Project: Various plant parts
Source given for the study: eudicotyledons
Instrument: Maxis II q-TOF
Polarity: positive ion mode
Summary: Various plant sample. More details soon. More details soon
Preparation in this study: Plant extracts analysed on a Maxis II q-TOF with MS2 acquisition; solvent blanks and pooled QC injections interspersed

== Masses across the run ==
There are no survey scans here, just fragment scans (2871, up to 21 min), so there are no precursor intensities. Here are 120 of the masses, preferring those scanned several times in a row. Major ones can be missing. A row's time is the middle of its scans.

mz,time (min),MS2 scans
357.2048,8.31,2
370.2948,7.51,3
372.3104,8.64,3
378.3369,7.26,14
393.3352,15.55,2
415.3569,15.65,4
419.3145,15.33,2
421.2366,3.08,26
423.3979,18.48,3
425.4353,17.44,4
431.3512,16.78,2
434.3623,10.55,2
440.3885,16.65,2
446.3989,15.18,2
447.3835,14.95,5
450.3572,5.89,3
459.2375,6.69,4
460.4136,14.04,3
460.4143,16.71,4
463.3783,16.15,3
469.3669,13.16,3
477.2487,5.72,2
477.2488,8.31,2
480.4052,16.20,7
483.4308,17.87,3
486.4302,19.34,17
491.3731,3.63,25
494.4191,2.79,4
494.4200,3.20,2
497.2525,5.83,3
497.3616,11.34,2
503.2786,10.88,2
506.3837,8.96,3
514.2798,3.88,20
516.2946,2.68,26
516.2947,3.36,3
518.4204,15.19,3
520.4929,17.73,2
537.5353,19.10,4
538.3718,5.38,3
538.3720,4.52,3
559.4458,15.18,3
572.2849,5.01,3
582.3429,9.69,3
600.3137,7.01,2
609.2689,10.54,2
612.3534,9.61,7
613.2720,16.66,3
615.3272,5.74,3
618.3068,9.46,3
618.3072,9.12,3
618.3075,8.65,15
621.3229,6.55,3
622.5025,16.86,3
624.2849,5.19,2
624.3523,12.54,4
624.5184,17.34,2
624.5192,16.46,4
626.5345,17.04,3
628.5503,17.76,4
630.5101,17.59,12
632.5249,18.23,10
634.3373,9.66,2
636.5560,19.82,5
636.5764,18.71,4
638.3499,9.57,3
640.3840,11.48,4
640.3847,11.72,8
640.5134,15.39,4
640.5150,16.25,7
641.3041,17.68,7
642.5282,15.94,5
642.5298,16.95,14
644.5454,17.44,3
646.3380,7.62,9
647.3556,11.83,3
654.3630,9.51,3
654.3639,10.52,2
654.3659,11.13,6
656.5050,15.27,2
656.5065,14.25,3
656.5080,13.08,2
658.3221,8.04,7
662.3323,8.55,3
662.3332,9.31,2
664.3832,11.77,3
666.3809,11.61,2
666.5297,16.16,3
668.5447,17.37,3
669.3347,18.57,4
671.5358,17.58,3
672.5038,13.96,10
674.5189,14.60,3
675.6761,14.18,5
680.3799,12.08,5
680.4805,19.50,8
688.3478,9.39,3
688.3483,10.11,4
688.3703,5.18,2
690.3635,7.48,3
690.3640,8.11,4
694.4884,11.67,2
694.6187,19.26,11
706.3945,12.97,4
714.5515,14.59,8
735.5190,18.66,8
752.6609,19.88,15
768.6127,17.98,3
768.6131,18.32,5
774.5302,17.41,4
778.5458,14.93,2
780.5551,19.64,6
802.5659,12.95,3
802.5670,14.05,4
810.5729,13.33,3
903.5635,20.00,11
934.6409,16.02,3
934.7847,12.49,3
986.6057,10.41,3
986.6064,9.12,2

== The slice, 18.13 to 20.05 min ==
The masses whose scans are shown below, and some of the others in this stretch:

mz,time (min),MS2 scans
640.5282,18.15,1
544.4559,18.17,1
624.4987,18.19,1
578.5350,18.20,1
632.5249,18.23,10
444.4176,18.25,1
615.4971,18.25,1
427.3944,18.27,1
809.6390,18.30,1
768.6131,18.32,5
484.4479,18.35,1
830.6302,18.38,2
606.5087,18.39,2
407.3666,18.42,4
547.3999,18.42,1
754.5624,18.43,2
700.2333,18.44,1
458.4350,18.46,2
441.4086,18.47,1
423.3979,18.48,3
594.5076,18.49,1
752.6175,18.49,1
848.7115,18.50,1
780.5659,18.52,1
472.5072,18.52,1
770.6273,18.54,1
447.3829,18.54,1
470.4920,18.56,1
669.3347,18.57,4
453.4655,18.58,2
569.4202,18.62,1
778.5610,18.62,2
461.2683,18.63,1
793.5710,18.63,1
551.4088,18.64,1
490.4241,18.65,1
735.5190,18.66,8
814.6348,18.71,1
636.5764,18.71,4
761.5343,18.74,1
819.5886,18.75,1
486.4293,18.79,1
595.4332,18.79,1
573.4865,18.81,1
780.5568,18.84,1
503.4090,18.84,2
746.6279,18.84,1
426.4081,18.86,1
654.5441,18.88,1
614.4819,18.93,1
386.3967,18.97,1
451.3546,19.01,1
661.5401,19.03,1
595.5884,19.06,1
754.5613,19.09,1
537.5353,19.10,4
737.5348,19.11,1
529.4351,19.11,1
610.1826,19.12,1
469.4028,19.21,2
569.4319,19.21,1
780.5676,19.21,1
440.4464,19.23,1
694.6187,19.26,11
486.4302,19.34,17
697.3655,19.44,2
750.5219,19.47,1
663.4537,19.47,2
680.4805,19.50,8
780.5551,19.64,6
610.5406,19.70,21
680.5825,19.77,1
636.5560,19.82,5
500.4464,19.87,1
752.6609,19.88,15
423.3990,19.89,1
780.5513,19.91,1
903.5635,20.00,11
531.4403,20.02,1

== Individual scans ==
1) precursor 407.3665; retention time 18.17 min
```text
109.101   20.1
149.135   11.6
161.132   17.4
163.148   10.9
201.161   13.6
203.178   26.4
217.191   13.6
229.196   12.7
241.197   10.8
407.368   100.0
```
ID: Ion formula C30H47+; adduct and structure open. This scan alone may not settle the call.

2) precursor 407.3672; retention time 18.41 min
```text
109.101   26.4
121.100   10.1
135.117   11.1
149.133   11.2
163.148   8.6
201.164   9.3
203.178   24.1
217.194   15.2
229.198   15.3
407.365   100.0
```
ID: Best ion formula, uncertain: C30H47+. This scan alone may not settle the call.
Annotated peaks:
407.365 = C30H47+ precursor
217.194 = C16H25+
203.178 = C15H23+
201.164 = C15H21+
163.148 = C12H19+
135.117 = C10H15+
109.101 = C8H13+

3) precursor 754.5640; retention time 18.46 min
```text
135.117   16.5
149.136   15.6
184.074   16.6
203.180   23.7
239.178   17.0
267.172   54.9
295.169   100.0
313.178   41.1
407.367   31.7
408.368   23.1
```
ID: Fragments with one fitting formula: 135.117 C10H15+. No formula scored well. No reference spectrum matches.

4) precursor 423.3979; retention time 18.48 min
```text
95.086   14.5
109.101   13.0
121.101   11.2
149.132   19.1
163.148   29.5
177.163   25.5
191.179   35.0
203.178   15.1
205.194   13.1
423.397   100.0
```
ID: Best ion formula, uncertain: C31H51+.
Annotated peaks:
423.397 = C31H51+ precursor
205.194 = C15H25+
203.178 = C15H23+
191.179 = C14H23+
177.163 = C13H21+
163.148 = C12H19+
149.132 = C11H17+
109.101 = C8H13+
95.086 = C7H11+

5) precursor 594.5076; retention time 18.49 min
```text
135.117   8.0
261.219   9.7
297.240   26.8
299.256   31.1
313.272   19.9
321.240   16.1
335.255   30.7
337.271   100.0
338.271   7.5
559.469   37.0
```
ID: Lipid: DG 33:3 (C36H64O5, [M+NH4]+).
Annotated peaks:
559.469 = C36H63O4+ (H2O + NH3 lost)
337.271 = C21H37O3+
335.255 = C21H35O3+
321.240 = C20H33O3+
313.272 = C19H37O3+
299.256 = C18H35O3+
297.240 = C18H33O3+
261.219 = C18H29O+
135.117 = C10H15+

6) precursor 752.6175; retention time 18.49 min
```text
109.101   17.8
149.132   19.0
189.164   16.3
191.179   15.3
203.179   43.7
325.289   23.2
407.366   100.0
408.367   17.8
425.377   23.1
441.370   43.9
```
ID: Ion C48H82NO5+, likely [M+NH4]+ of C48H78O5; structure open.
Annotated peaks:
441.370 = C30H49O2+
425.377 = C30H49O+
407.366 = C30H47+
325.289 = C24H37+
203.179 = C15H23+
191.179 = C14H23+
189.164 = C14H21+
149.132 = C11H17+
109.101 = C8H13+

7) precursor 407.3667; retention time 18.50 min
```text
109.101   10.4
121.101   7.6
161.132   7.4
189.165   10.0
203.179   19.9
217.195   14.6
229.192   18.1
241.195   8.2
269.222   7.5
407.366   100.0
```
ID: Ion formula C30H47+; adduct and structure open. This scan alone may not settle the call.
Annotated peaks:
407.366 = C30H47+ precursor
241.195 = C18H25+
217.195 = C16H25+
203.179 = C15H23+
161.132 = C12H17+
109.101 = C8H13+

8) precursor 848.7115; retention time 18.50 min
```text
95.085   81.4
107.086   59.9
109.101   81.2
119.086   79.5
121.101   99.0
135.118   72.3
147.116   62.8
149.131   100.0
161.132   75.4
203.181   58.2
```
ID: Formula only (level 4): C55H90O5, [M+NH4]+.
Annotated peaks:
161.132 = C12H17+
149.131 = C11H17+
147.116 = C11H15+
109.101 = C8H13+
107.086 = C8H11+
95.085 = C7H11+

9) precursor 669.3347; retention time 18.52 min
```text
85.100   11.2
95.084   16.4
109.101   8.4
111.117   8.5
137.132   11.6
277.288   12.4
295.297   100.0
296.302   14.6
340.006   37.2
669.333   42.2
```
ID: Fragments with one fitting formula: 137.132 C10H17+, 111.117 C8H15+, 109.101 C8H13+, 85.100 C6H13+. No formula scored well. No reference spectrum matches.

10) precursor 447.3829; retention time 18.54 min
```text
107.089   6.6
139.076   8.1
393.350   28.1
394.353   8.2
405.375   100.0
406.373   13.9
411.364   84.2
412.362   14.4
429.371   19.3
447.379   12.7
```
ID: Mass differences fit H2O to 429.371, 3 H2O to 393.350. No formula scored well. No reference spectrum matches.

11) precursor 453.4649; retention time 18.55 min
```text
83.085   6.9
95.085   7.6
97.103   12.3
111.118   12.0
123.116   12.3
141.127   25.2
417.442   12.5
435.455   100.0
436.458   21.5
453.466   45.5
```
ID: Ion formula C30H61O2+; adduct and structure open. Likely class: Fatty Acyls.
Annotated peaks:
453.466 = C30H61O2+ precursor
435.455 = C30H59O+ (H2O lost)
417.442 = C30H57+ (2 H2O lost)
141.127 = C9H17O+
123.116 = C9H15+
95.085 = C7H11+
83.085 = C6H11+

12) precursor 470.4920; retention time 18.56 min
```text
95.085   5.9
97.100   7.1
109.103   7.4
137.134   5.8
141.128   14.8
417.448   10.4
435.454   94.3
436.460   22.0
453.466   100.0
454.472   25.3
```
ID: Ion C30H64NO2+, likely [M+NH4]+ of C30H60O2; structure open. Likely class: Fatty Acyls.
Annotated peaks:
453.466 = C30H61O2+ (NH3 lost)
435.454 = C30H59O+ (H2O + NH3 lost)
97.100 = C7H13+
95.085 = C7H11+

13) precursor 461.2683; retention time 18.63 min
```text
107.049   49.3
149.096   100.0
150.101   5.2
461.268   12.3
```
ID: Fragments with one fitting formula: 149.096 C10H13O+, 107.049 C7H7O+. No formula scored well. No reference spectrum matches.

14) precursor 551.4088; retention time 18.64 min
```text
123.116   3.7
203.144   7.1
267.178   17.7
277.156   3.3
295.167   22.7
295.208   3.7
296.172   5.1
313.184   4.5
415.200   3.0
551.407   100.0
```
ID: Fragments with one fitting formula: 123.116 C9H15+. No formula scored well. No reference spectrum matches.

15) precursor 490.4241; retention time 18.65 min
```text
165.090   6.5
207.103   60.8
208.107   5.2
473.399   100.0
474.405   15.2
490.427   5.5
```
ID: Ion formula C31H56NO3+; adduct and structure open. Likely class: Prenol lipids.
Annotated peaks:
490.427 = C31H56NO3+ precursor
474.405 = C31H54O3+•
473.399 = C31H53O3+ (NH3 lost)
165.090 = C10H13O2+

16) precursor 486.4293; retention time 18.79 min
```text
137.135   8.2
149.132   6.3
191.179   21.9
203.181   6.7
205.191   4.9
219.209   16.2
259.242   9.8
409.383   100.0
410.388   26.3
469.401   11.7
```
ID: Ion formula C32H56NO2+; adduct and structure open. Likely class: Prenol lipids.
Annotated peaks:
469.401 = C32H53O2+ (NH3 lost)
409.383 = C30H49+ (C2H7NO2 lost)
259.242 = C19H31+
219.209 = C16H27+
191.179 = C14H23+
149.132 = C11H17+

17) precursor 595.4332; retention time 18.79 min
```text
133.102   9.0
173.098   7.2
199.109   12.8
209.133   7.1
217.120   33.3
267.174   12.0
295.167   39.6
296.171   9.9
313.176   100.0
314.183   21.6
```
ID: No formula scored well. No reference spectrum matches.

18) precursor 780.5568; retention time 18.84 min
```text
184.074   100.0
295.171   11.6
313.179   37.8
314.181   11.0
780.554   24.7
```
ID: phosphatidylcholine; PC 36:5; C44H78NO8P; [M+H]+.
Annotated peaks:
780.554 = C44H79NO8P+ precursor
313.179 = C20H25O3+

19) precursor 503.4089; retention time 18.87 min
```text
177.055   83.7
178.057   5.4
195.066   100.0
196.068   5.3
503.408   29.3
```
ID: Ion formula C32H55O4+; adduct and structure open. Likely class: Cinnamic acids and derivatives.
Annotated peaks:
503.408 = C32H55O4+ precursor
195.066 = C10H11O4+
177.055 = C10H9O3+

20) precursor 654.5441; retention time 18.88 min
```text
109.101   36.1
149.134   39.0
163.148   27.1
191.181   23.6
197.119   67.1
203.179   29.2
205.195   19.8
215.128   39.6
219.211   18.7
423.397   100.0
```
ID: Ion formula C42H72NO4+; adduct and structure open.
Annotated peaks:
423.397 = C31H51+
219.211 = C16H27+
215.128 = C11H19O4+
205.195 = C15H25+
203.179 = C15H23+
197.119 = C14H15N+•
163.148 = C12H19+
109.101 = C8H13+

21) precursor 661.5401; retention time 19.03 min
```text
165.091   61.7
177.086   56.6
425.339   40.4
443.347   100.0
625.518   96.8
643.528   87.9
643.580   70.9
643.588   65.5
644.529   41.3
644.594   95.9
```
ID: Best ion formula, uncertain: C41H73O6+. Much of the strong signal is not assigned to this ion.

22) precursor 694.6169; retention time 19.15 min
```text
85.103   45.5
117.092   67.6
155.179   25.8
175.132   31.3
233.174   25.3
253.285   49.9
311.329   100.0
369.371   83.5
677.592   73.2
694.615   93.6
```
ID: Ion C39H84NO8+, likely [M+NH4]+ of C39H80O8; structure open. Likely class: Organooxygen compounds.
Annotated peaks:
694.615 = C39H84NO8+ precursor
677.592 = C39H81O8+ (NH3 lost)
369.371 = C24H49O2+
311.329 = C21H43O+
233.174 = C12H25O4+
175.132 = C9H19O3+
155.179 = C11H23+
Possible structures for C39H80O8 [M+NH4]+ (probability):
CCCCCCCCCCCCCCCCCCOC(C)COC(C)COC(C)COC(C)COC(C)COC(C)COC(C)CO, p=8%
CCCCCCCCCCCCCCCCCCOCC(C)OCC(C)OCC(C)OCC(C)OCC(C)OCC(C)OCC(C)O (in silico), p=7%
other, p=85%

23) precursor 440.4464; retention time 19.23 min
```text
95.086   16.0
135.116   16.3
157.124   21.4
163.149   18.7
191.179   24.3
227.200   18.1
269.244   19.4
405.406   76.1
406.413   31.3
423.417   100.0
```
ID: Probably FA 28:1, C28H54O2, as [M+NH4]+.
Annotated peaks:
423.417 = C28H55O2+ (NH3 lost)
405.406 = C28H53O+ (H2O + NH3 lost)
227.200 = C14H27O2+
191.179 = C14H23+
135.116 = C10H15+

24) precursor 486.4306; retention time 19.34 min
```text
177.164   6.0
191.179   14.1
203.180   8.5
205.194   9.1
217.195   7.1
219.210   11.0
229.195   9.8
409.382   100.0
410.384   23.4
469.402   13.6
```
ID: Ion C32H56NO2+, likely [M+NH4]+ of C32H52O2; structure open. Likely class: Prenol lipids.
Annotated peaks:
469.402 = C32H53O2+ (NH3 lost)
409.382 = C30H49+ (C2H7NO2 lost)
229.195 = C17H25+
219.210 = C16H27+
217.195 = C16H25+
205.194 = C15H25+
191.179 = C14H23+
177.164 = C13H21+
Possible structures for C32H52O2 [M+NH4]+ (probability):
lupeol acetate, C=C(C)C1CCC2(C)CCC3(C)C(CCC4C5(C)CCC(OC(C)=O)C(C)(C)C5CCC43C)C12, p=19%
taraxasterol acetate, C=C1CCC2(C)CCC3(C)C(CCC4C5(C)CCC(OC(C)=O)C(C)(C)C5CCC43C)C2C1C, p=12%
Germanicol acetate, CC(=O)OC1CCC2(C)C(CCC3(C)C2CCC2C4=CC(C)(C)CCC4(C)CCC23C)C1(C)C, p=9%
other, p=60%

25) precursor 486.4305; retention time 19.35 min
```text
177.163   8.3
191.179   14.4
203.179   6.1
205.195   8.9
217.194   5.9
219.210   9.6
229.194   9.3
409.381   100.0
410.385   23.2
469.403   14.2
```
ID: Ion formula C32H56NO2+; adduct and structure open. Likely class: Prenol lipids.
Annotated peaks:
469.403 = C32H53O2+ (NH3 lost)
409.381 = C30H49+ (C2H7NO2 lost)
229.194 = C17H25+
219.210 = C16H27+
217.194 = C16H25+
205.195 = C15H25+
203.179 = C15H23+
191.179 = C14H23+
177.163 = C13H21+

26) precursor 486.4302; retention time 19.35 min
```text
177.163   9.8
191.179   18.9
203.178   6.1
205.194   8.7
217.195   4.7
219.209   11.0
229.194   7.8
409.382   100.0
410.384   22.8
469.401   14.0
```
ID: Ion formula C32H56NO2+; adduct and structure open. Likely class: Prenol lipids.
Annotated peaks:
469.401 = C32H53O2+ (NH3 lost)
409.382 = C30H49+ (C2H7NO2 lost)
229.194 = C17H25+
219.209 = C16H27+
217.195 = C16H25+
205.194 = C15H25+
203.178 = C15H23+
191.179 = C14H23+
177.163 = C13H21+

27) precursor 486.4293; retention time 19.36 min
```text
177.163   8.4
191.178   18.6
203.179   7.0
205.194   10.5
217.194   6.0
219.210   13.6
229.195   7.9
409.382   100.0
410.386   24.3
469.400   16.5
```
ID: Ion formula C32H56NO2+; adduct and structure open. Likely class: Prenol lipids.
Annotated peaks:
469.400 = C32H53O2+ (NH3 lost)
409.382 = C30H49+ (C2H7NO2 lost)
229.195 = C17H25+
219.210 = C16H27+
217.194 = C16H25+
205.194 = C15H25+
203.179 = C15H23+
191.178 = C14H23+
177.163 = C13H21+

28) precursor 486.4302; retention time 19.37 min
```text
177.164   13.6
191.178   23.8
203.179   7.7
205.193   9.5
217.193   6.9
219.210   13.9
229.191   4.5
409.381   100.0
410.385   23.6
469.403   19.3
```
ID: Ion C32H56NO2+, likely [M+NH4]+ of C32H52O2; structure open. Likely class: Prenol lipids.
Annotated peaks:
469.403 = C32H53O2+ (NH3 lost)
409.381 = C30H49+ (C2H7NO2 lost)
219.210 = C16H27+
217.193 = C16H25+
203.179 = C15H23+
191.178 = C14H23+
177.164 = C13H21+
Possible structures for C32H52O2 [M+NH4]+ (probability):
lupeol acetate, C=C(C)C1CCC2(C)CCC3(C)C(CCC4C5(C)CCC(OC(C)=O)C(C)(C)C5CCC43C)C12, p=19%
taraxasterol acetate, C=C1CCC2(C)CCC3(C)C(CCC4C5(C)CCC(OC(C)=O)C(C)(C)C5CCC43C)C2C1C, p=12%
Germanicol acetate, CC(=O)OC1CCC2(C)C(CCC3(C)C2CCC2C4=CC(C)(C)CCC4(C)CCC23C)C1(C)C, p=9%
other, p=60%

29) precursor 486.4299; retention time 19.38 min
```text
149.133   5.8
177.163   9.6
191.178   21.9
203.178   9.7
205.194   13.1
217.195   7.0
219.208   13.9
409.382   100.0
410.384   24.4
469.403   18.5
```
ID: Ion C32H56NO2+, likely [M+NH4]+ of C32H52O2; structure open. Likely class: Prenol lipids.
Annotated peaks:
469.403 = C32H53O2+ (NH3 lost)
409.382 = C30H49+ (C2H7NO2 lost)
217.195 = C16H25+
205.194 = C15H25+
203.178 = C15H23+
191.178 = C14H23+
177.163 = C13H21+
149.133 = C11H17+
Possible structures for C32H52O2 [M+NH4]+ (probability):
lupeol acetate, C=C(C)C1CCC2(C)CCC3(C)C(CCC4C5(C)CCC(OC(C)=O)C(C)(C)C5CCC43C)C12, p=19%
taraxasterol acetate, C=C1CCC2(C)CCC3(C)C(CCC4C5(C)CCC(OC(C)=O)C(C)(C)C5CCC43C)C2C1C, p=12%
Germanicol acetate, CC(=O)OC1CCC2(C)C(CCC3(C)C2CCC2C4=CC(C)(C)CCC4(C)CCC23C)C1(C)C, p=9%
other, p=60%

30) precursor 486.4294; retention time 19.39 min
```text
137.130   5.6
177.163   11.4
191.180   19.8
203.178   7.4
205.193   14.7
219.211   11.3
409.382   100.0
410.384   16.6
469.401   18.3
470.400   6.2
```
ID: Ion formula C32H56NO2+; adduct and structure open. Likely class: Prenol lipids.
Annotated peaks:
470.400 = C31H52NO2+ (CH4 lost)
469.401 = C32H53O2+ (NH3 lost)
409.382 = C30H49+ (C2H7NO2 lost)
219.211 = C16H27+
203.178 = C15H23+
191.180 = C14H23+
177.163 = C13H21+

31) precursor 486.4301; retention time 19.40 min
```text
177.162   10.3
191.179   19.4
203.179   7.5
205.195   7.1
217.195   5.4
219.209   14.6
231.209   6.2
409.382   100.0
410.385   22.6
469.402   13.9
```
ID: Ion formula C32H56NO2+; adduct and structure open. Likely class: Prenol lipids.
Annotated peaks:
469.402 = C32H53O2+ (NH3 lost)
409.382 = C30H49+ (C2H7NO2 lost)
231.209 = C17H27+
219.209 = C16H27+
217.195 = C16H25+
205.195 = C15H25+
203.179 = C15H23+
191.179 = C14H23+
177.162 = C13H21+

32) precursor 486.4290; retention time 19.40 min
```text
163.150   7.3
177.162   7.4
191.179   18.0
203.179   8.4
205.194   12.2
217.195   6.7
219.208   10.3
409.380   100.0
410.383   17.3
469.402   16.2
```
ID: Ion formula C32H56NO2+; adduct and structure open. Likely class: Prenol lipids.
Annotated peaks:
469.402 = C32H53O2+ (NH3 lost)
409.380 = C30H49+ (C2H7NO2 lost)
217.195 = C16H25+
205.194 = C15H25+
203.179 = C15H23+
191.179 = C14H23+
177.162 = C13H21+

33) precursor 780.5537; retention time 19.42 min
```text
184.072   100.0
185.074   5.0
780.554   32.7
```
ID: [M+H]+ of PC 36:5, C44H78NO8P (rule-based lipid annotation).
Annotated peaks:
780.554 = C44H79NO8P+ precursor
184.072 = C5H15NO4P+

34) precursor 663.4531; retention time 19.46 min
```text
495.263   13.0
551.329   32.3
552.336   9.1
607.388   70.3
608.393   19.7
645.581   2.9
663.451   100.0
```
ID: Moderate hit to Tris(2,4-di-tert-butylphenyl)phosphate, CC(C)(C)c1ccc(OP(=O)(Oc2ccc(C(C)(C)C)cc2C(C)(C)C)Oc2ccc(C(C)(C)C)cc2C(C)(C)C)c(C(C)(C)C)c1; C42H63O4P as [M+H]+. The formula is firmer than the structure. Class: Organic phosphoric acids and derivatives.
Annotated peaks:
663.451 = C42H64O4P+ precursor
607.388 = C38H56O4P+ (C4H8 lost)
552.336 = C34H49O4P+•
551.329 = C34H48O4P+
495.263 = C30H40O4P+

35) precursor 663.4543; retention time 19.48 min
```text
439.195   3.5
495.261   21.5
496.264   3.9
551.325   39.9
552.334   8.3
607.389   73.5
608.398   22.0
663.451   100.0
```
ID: Formula C42H63O4P, ion [M+H]+. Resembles Tris(2,4-di-tert-butylphenyl)phosphate (CC(C)(C)c1ccc(OP(=O)(Oc2ccc(C(C)(C)C)cc2C(C)(C)C)Oc2ccc(C(C)(C)C)cc2C(C)(C)C)c(C(C)(C)C)c1) but not peak for peak; possibly an isomer. Belongs to Organic acids and derivatives > Organic phosphoric acids and derivatives.
Annotated peaks:
663.451 = C42H64O4P+ precursor
608.398 = C38H57O4P+•
607.389 = C38H56O4P+ (C4H8 lost)
552.334 = C34H49O4P+•
551.325 = C34H48O4P+

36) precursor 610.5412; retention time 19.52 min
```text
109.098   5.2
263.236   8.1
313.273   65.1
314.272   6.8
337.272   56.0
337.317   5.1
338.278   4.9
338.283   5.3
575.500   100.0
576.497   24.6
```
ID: Ion formula C37H72NO5+; adduct and structure open. Likely class: Glycerolipids.
Annotated peaks:
576.497 = C36H66NO4+
575.500 = C37H67O4+ (H2O + NH3 lost)
337.272 = C21H37O3+
313.273 = C19H37O3+
263.236 = C18H31O+

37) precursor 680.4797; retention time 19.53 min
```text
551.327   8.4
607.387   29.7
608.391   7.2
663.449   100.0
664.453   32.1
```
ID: Comes out with scan 34, and the two masses fit one molecule, C42H63O4P, as [M+H]+ there and [M+NH4]+ here. [M+NH4]+ of C42H63O4P, probably Tris(2,4-di-tert-butylphenyl)phosphate, CC(C)(C)c1ccc(OP(=O)(Oc2ccc(C(C)(C)C)cc2C(C)(C)C)Oc2ccc(C(C)(C)C)cc2C(C)(C)C)c(C(C)(C)C)c1. Likely class: Organic phosphoric acids and derivatives. This scan alone may not settle the call.
Annotated peaks:
663.449 = C42H64O4P+ (NH3 lost)
607.387 = C38H56O4P+ (C4H11N lost)
551.327 = C34H48O4P+
Possible structures for C42H63O4P [M+NH4]+ (probability):
Tris(2,4-di-tert-butylphenyl)phosphate, CC(C)(C)c1ccc(OP(=O)(Oc2ccc(C(C)(C)C)cc2C(C)(C)C)Oc2ccc(C(C)(C)C)cc2C(C)(C)C)c(C(C)(C)C)c1, p=75%
other, p=25%

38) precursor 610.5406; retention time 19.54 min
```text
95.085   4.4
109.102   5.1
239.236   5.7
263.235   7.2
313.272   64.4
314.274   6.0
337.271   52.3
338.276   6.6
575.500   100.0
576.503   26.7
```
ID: The fragments point to diacylglycerol: DG 16:0_18:2, C37H68O5, [M+NH4]+.
Annotated peaks:
575.500 = C37H67O4+ (H2O + NH3 lost)
337.271 = C21H37O3+
313.272 = C19H37O3+
263.235 = C18H31O+
239.236 = C16H31O+
109.102 = C8H13+
95.085 = C7H11+

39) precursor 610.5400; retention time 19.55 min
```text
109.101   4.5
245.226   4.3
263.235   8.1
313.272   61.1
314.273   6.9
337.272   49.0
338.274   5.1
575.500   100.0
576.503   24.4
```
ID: DG 16:0_18:2, C37H68O5, [M+NH4]+; diacylglycerol by its class-specific fragments.
Annotated peaks:
575.500 = C37H67O4+ (H2O + NH3 lost)
337.272 = C21H37O3+
313.272 = C19H37O3+
263.235 = C18H31O+
245.226 = C18H29+
109.101 = C8H13+

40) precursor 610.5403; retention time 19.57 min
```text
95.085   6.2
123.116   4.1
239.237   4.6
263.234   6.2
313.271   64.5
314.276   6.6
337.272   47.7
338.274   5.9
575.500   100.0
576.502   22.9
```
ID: [M+NH4]+ of DG 16:0_18:2, C37H68O5 (rule-based lipid annotation).
Annotated peaks:
575.500 = C37H67O4+ (H2O + NH3 lost)
337.272 = C21H37O3+
313.271 = C19H37O3+
263.234 = C18H31O+
239.237 = C16H31O+
123.116 = C9H15+
95.085 = C7H11+

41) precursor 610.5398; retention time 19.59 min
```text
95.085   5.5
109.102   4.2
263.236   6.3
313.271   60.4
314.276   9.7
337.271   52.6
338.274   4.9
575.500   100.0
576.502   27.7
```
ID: Lipid: DG 16:0_18:2 (C37H68O5, [M+NH4]+).
Annotated peaks:
575.500 = C37H67O4+ (H2O + NH3 lost)
337.271 = C21H37O3+
313.271 = C19H37O3+
263.236 = C18H31O+
109.102 = C8H13+
95.085 = C7H11+

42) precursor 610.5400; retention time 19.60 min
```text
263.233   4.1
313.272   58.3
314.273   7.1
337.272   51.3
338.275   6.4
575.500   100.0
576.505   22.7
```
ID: Lipid: DG 16:0_18:2 (C37H68O5, [M+NH4]+).
Annotated peaks:
575.500 = C37H67O4+ (H2O + NH3 lost)
337.272 = C21H37O3+
313.272 = C19H37O3+

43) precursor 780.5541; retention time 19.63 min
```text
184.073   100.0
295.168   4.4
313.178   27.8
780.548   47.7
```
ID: phosphatidylcholine; PC 36:5; C44H78NO8P; [M+H]+.
Annotated peaks:
780.548 = C44H79NO8P+ precursor
295.168 = C20H23O2+
184.073 = C5H15NO4P+

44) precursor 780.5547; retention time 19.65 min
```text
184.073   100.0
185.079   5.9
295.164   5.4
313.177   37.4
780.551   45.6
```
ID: Lipid: PC 36:5 (C44H78NO8P, [M+H]+).
Annotated peaks:
780.551 = C44H79NO8P+ precursor
295.164 = C13H28O5P+
184.073 = C5H15NO4P+

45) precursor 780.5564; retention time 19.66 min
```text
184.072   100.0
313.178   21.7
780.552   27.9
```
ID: PC 36:5, C44H78NO8P, [M+H]+; phosphatidylcholine by its class-specific fragments.
Annotated peaks:
780.552 = C44H79NO8P+ precursor
184.072 = C5H15NO4P+

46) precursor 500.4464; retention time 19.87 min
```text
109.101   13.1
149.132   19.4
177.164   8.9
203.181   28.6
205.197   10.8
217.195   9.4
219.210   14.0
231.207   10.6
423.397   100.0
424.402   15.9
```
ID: Ion C33H58NO2+, likely [M+NH4]+ of C33H54O2; structure open.
Annotated peaks:
423.397 = C31H51+ (C2H7NO2 lost)
219.210 = C16H27+
217.195 = C16H25+
177.164 = C13H21+
149.132 = C11H17+
109.101 = C8H13+

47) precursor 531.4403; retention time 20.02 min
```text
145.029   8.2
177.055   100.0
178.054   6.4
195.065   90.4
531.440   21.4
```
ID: Ion formula C34H59O4+; adduct and structure open. Likely class: Cinnamic acids and derivatives.
Annotated peaks:
531.440 = C34H59O4+ precursor
195.065 = C10H11O4+
177.055 = C10H9O3+
145.029 = C9H5O2+

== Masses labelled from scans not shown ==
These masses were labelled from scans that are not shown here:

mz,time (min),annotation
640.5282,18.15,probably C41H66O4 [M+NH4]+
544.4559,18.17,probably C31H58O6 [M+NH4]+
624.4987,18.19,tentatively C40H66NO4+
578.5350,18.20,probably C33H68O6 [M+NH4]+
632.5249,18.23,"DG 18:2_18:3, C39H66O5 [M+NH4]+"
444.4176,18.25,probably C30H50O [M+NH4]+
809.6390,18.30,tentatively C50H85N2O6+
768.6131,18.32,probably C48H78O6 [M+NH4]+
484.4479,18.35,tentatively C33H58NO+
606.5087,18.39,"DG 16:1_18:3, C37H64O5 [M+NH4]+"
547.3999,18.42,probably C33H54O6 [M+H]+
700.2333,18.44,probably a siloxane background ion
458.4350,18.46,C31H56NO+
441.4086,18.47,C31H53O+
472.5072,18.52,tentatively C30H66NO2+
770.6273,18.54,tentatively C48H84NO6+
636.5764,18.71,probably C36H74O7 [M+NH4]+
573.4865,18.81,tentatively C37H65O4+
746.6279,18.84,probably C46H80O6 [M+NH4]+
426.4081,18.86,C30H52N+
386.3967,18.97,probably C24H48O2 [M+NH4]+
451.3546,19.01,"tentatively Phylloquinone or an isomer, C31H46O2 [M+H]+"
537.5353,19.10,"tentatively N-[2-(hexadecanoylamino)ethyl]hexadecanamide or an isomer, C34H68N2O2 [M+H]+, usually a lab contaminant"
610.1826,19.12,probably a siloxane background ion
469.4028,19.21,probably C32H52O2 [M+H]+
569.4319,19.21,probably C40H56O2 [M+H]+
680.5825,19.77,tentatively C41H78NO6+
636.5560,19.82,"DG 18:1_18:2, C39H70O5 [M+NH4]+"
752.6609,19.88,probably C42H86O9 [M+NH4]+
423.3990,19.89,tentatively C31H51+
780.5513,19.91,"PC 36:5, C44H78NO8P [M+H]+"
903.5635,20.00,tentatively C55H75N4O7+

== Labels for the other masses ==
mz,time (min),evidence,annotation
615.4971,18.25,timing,probably [M+H]+ of the molecule that gives 632.5249 (DG 18:2_18:3)
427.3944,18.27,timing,probably [M+H]+ of the molecule that gives 444.4176 (C30H50O)
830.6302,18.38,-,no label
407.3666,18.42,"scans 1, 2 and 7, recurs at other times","probably C30H47+ (perhaps background, or a peak's tail)"
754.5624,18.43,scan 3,no label
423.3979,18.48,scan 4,tentatively C31H51+
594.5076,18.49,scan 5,"DG 33:3, C36H64O5 [M+NH4]+"
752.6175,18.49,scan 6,probably C48H78O5 [M+NH4]+
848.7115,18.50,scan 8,probably C55H90O5 [M+NH4]+
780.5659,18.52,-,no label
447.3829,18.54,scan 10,no label
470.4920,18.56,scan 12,probably C30H60O2 [M+NH4]+
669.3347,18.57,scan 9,no label
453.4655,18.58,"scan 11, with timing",probably [M+H]+ of the molecule that gives 470.4920 (C30H60O2)
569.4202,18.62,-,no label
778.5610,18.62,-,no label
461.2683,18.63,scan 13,no label
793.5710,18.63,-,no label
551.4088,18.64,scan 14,no label
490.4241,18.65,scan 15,C31H56NO3+
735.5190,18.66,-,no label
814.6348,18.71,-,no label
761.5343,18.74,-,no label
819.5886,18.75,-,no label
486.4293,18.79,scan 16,C32H56NO2+
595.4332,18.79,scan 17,no label
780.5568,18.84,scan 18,"PC 36:5, C44H78NO8P [M+H]+"
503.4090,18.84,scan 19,C32H55O4+
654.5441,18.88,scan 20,C42H72NO4+
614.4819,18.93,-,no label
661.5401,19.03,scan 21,tentatively C41H73O6+ (the spectrum may be mixed)
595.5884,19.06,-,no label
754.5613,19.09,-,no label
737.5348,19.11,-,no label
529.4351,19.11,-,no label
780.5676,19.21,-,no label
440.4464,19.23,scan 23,"likely FA 28:1, C28H54O2 [M+NH4]+"
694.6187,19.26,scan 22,probably C39H80O8 [M+NH4]+
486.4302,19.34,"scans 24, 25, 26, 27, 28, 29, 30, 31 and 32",probably C32H52O2 [M+NH4]+
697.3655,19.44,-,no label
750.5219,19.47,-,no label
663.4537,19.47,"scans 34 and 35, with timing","probably [M+H]+ of the molecule that gives 680.4805 (likely Tris(2,4-di-tert-butylphenyl)phosphate), usually a lab contaminant"
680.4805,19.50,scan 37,"likely Tris(2,4-di-tert-butylphenyl)phosphate, C42H63O4P [M+NH4]+, usually a lab contaminant"
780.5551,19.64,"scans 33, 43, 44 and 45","PC 36:5, C44H78NO8P [M+H]+"
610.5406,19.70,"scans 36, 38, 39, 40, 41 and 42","DG 16:0_18:2, C37H68O5 [M+NH4]+"
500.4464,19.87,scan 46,probably C33H54O2 [M+NH4]+
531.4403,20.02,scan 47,C34H59O4+

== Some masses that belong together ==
- At 18.23 min, 2 masses probably come from one molecule, DG 18:2_18:3 (C39H66O5): 632.5249 [M+NH4]+ and 615.4971 [M+H]+.
- At 18.25 min, 2 masses probably come from one molecule, C30H50O: 444.4176 [M+NH4]+ and 427.3944 [M+H]+.
- At 18.56 min, 2 masses probably come from one molecule, C30H60O2: 470.4920 [M+NH4]+ and 453.4655 [M+H]+.
- At 19.50 min, 2 masses probably come from one molecule, likely Tris(2,4-di-tert-butylphenyl)phosphate (C42H63O4P), usually a lab contaminant: 680.4805 [M+NH4]+ and 663.4537 [M+H]+.